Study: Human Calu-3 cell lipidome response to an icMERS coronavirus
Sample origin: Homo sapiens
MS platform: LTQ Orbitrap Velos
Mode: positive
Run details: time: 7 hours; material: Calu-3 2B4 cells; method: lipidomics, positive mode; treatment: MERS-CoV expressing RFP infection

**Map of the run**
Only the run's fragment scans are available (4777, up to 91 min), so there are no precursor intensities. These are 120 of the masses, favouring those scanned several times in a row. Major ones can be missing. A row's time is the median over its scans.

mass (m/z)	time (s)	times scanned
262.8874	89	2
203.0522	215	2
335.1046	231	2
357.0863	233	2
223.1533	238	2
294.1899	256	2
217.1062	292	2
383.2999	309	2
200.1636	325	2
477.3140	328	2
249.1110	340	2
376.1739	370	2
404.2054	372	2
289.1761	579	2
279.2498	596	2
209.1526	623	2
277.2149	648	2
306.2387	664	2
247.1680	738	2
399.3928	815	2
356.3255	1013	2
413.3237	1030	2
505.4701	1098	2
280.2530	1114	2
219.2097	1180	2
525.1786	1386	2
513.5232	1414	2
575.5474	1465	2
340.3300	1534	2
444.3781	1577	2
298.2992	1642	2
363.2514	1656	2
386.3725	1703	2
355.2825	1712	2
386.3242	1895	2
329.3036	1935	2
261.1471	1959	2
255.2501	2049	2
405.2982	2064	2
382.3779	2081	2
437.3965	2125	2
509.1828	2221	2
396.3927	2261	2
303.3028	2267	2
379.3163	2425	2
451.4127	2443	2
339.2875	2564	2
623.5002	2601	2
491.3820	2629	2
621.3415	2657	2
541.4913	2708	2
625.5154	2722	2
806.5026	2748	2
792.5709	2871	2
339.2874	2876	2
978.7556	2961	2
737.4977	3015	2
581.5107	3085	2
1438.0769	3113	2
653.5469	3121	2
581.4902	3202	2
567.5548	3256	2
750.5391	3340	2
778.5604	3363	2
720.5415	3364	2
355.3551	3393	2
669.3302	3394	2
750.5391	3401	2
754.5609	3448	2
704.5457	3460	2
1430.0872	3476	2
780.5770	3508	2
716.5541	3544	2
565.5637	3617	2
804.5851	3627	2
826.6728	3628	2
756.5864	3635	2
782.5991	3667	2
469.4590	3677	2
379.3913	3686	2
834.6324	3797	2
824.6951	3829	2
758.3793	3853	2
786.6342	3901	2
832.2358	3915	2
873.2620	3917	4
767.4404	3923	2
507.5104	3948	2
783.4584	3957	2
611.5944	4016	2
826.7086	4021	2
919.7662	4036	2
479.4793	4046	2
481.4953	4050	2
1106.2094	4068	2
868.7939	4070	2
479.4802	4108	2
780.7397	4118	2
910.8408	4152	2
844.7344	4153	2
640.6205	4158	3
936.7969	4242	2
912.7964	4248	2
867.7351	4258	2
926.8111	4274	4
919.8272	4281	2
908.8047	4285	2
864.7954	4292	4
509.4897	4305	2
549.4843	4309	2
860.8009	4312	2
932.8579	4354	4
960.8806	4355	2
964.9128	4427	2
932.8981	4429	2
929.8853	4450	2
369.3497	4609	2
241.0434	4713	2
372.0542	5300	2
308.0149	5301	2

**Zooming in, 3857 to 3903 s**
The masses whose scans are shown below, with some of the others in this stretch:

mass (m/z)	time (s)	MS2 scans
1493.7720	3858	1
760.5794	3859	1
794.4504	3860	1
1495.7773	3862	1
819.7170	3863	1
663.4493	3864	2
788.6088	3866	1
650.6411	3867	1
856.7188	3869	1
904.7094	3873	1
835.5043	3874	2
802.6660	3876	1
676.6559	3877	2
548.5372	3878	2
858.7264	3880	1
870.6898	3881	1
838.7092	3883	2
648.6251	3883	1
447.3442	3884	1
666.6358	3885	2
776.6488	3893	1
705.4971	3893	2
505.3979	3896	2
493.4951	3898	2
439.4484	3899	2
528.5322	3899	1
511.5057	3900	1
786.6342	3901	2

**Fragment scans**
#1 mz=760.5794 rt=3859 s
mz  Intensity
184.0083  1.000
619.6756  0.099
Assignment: Best ion formula, uncertain: C42H83NO8P+.

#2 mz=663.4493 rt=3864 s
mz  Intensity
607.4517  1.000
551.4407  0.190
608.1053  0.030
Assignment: Composition C42H64O4P+; not identified further. This scan alone may not settle the call. Much of the strong signal is not assigned to this ion.

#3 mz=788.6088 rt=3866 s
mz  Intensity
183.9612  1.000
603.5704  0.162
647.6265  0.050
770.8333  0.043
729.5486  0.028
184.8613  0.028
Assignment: Best ion formula, uncertain: C44H87NO8P+. This scan alone may not settle the call. Much of the strong signal is not assigned to this ion.

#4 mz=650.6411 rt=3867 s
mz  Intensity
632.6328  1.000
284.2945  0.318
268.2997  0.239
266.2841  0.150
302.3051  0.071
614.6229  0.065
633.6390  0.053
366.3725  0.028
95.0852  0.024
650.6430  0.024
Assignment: Tentatively the lipid Cer 42:1;O2 (C42H83NO3, [M+H]+). (p = 0.67).
Peaks: 650.6430 = C42H84NO3+ (precursor); 632.6328 = C42H82NO2+ (loss of H2O); 614.6229 = C42H80NO+ (loss of 2 H2O); 302.3051 = C18H40NO2+; 284.2945 = C18H38NO+; 268.2997 = C18H38N+; 266.2841 = C18H36N+

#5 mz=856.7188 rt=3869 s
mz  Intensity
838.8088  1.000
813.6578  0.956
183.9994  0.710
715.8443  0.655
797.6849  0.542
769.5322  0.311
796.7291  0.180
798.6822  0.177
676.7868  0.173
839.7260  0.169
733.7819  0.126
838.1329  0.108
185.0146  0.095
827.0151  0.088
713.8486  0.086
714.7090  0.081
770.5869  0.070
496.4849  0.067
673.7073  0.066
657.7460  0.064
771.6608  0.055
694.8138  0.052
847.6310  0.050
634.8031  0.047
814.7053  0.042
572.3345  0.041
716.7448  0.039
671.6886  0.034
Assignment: Best ion formula, uncertain: C50H98NO9+. This scan alone may not settle the call. Much of the strong signal is not assigned to this ion.

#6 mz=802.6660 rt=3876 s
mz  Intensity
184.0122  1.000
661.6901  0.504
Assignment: Best ion formula, uncertain: C46H93NO7P+. This scan alone may not settle the call. (p = 0.66)

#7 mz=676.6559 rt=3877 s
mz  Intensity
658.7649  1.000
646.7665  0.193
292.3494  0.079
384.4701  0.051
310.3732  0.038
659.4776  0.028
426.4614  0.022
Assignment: Likely inorganic or metal-containing ion. (p = 0.80)

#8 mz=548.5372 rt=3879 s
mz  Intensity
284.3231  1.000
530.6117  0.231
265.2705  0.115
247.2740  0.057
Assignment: Composition C36H70NO2+; not identified further. This scan alone may not settle the call. Much of the strong signal is not assigned to this ion.

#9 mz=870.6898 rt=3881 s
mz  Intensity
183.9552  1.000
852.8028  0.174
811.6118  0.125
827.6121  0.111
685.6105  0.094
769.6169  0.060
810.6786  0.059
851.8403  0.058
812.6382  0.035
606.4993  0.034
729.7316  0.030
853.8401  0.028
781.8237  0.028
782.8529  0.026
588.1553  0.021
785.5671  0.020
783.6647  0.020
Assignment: Best ion formula, uncertain: C50H97NO8P+. (p = 0.56).
Peaks: 685.6105 = C45H81O4+

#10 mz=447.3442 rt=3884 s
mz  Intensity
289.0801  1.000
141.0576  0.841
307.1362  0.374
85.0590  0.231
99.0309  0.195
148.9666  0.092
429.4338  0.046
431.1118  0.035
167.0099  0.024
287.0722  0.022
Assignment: Best ion formula, uncertain: C28H47O4+. This scan alone may not settle the call. Much of the strong signal is not assigned to this ion.

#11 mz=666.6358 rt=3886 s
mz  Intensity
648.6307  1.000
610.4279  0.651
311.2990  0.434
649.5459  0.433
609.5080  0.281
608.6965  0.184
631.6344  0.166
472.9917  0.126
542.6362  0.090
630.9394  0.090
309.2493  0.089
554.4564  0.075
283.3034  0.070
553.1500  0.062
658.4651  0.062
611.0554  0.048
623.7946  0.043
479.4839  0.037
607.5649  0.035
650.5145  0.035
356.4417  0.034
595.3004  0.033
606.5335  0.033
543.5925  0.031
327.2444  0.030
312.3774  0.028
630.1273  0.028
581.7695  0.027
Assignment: Composition C42H84NO4+; not identified further.

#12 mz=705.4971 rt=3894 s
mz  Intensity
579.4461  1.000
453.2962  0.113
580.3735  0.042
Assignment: Best ion formula, uncertain: C45H70O4P+. This scan alone may not settle the call.

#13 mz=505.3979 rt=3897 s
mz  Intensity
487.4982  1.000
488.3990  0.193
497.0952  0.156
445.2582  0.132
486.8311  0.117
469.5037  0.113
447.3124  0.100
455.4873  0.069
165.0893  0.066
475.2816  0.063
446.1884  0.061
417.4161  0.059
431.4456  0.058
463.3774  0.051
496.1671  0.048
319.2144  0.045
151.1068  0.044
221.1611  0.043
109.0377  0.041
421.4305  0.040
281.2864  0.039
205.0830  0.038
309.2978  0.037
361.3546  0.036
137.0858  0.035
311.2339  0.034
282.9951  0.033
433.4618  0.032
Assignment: Best ion formula, uncertain: C30H53N2O4+. This scan alone may not settle the call.

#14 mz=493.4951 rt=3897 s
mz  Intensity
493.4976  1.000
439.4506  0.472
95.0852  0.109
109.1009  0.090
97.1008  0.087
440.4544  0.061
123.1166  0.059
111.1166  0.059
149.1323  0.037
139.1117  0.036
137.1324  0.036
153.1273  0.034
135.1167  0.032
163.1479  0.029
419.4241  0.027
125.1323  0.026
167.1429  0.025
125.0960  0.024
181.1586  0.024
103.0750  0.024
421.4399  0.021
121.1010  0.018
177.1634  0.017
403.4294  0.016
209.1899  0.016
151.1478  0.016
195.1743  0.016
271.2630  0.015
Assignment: Best ion formula, uncertain: C33H65O2+. This scan alone may not settle the call. (p = 0.69).
Peaks: 493.4976 = C33H65O2+ (precursor); 439.4506 = C29H59O2+ (loss of C4H6); 421.4399 = C29H57O+ (loss of C4H8O); 419.4241 = C29H55O+ (loss of C4H10O); 181.1586 = C12H21O+; 167.1429 = C11H19O+; 163.1479 = C12H19+; 153.1273 = C10H17O+; 149.1323 = C11H17+; 139.1117 = C9H15O+; 137.1324 = C10H17+; 135.1167 = C10H15+; 125.1323 = C9H17+; 125.0960 = C8H13O+; 123.1166 = C9H15+; 111.1166 = C8H15+; 109.1009 = C8H13+; 103.0750 = C5H11O2+; 97.1008 = C7H13+; 95.0852 = C7H11+

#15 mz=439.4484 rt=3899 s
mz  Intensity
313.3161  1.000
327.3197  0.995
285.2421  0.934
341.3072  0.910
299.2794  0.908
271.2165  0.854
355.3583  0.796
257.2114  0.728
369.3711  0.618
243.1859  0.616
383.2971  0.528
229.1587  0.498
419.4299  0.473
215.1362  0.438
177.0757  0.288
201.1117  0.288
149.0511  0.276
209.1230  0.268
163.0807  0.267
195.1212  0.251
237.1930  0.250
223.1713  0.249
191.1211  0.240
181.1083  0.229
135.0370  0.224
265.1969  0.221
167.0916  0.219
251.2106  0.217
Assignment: Best ion formula, uncertain: C29H59O2+. This scan alone may not settle the call. Much of the strong signal is not assigned to this ion.

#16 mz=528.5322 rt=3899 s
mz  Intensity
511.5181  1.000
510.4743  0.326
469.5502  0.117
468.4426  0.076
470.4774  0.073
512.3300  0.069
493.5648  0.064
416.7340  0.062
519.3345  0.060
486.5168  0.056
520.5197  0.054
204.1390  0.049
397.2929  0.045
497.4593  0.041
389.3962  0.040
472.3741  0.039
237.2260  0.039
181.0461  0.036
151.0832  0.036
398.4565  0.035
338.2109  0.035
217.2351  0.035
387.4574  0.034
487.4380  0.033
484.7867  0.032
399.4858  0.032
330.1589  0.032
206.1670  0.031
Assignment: Best ion formula, uncertain: C33H70NO3+. This scan alone may not settle the call. Much of the strong signal is not assigned to this ion.

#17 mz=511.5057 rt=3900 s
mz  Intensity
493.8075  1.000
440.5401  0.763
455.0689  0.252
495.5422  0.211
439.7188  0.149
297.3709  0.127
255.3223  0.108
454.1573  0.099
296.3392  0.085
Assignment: Likely inorganic or metal-containing ion. (p = 0.65)

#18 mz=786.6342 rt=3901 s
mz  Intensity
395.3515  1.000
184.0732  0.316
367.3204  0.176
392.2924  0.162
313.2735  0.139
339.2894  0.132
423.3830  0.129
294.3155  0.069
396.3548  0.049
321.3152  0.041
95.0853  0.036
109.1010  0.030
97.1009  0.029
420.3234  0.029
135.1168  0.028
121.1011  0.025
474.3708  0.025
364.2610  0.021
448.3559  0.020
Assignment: Tentatively the lipid PE O-40:2 (C45H88NO7P, [M+H]+). (p = 0.55).
Peaks: 423.3830 = C27H51O3+; 395.3515 = C25H47O3+; 392.2924 = C20H43NO4P+; 367.3204 = C23H43O3+; 339.2894 = C21H39O3+; 321.3152 = C22H41O+; 313.2735 = C19H37O3+; 294.3155 = C20H40N+; 184.0732 = C5H15NO4P+

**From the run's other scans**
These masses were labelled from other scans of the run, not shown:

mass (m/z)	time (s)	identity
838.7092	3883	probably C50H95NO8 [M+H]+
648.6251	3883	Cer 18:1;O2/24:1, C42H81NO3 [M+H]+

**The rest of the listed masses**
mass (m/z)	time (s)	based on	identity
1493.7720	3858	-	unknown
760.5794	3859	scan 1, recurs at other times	tentatively C42H83NO8P+ (perhaps background, or a peak's tail)
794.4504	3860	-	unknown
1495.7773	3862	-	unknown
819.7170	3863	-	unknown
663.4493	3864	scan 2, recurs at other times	probably C42H64O4P+ (the spectrum may be mixed) (perhaps background, or a peak's tail)
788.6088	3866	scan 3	tentatively C44H87NO8P+ (the spectrum may be mixed)
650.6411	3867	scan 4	tentatively Cer 42:1;O2, C42H83NO3 [M+H]+
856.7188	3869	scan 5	tentatively C50H98NO9+ (the spectrum may be mixed)
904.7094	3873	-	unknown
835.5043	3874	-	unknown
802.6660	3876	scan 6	tentatively C46H93NO7P+
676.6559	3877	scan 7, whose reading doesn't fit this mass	unknown
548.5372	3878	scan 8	probably C36H70NO2+ (the spectrum may be mixed)
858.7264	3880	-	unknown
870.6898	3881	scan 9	tentatively C50H97NO8P+
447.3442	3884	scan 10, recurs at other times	tentatively C28H47O4+ (the spectrum may be mixed) (perhaps background, or a peak's tail)
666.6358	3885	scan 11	probably C42H84NO4+
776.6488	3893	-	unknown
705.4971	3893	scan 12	tentatively C45H70O4P+
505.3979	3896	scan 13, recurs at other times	tentatively C30H53N2O4+ (perhaps background, or a peak's tail)
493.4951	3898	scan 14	tentatively C33H65O2+
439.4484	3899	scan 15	tentatively C29H59O2+ (the spectrum may be mixed)
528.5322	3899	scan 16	tentatively C33H70NO3+ (the spectrum may be mixed)
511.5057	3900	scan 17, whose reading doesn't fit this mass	unknown
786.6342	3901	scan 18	tentatively PE O-40:2, C45H88NO7P [M+H]+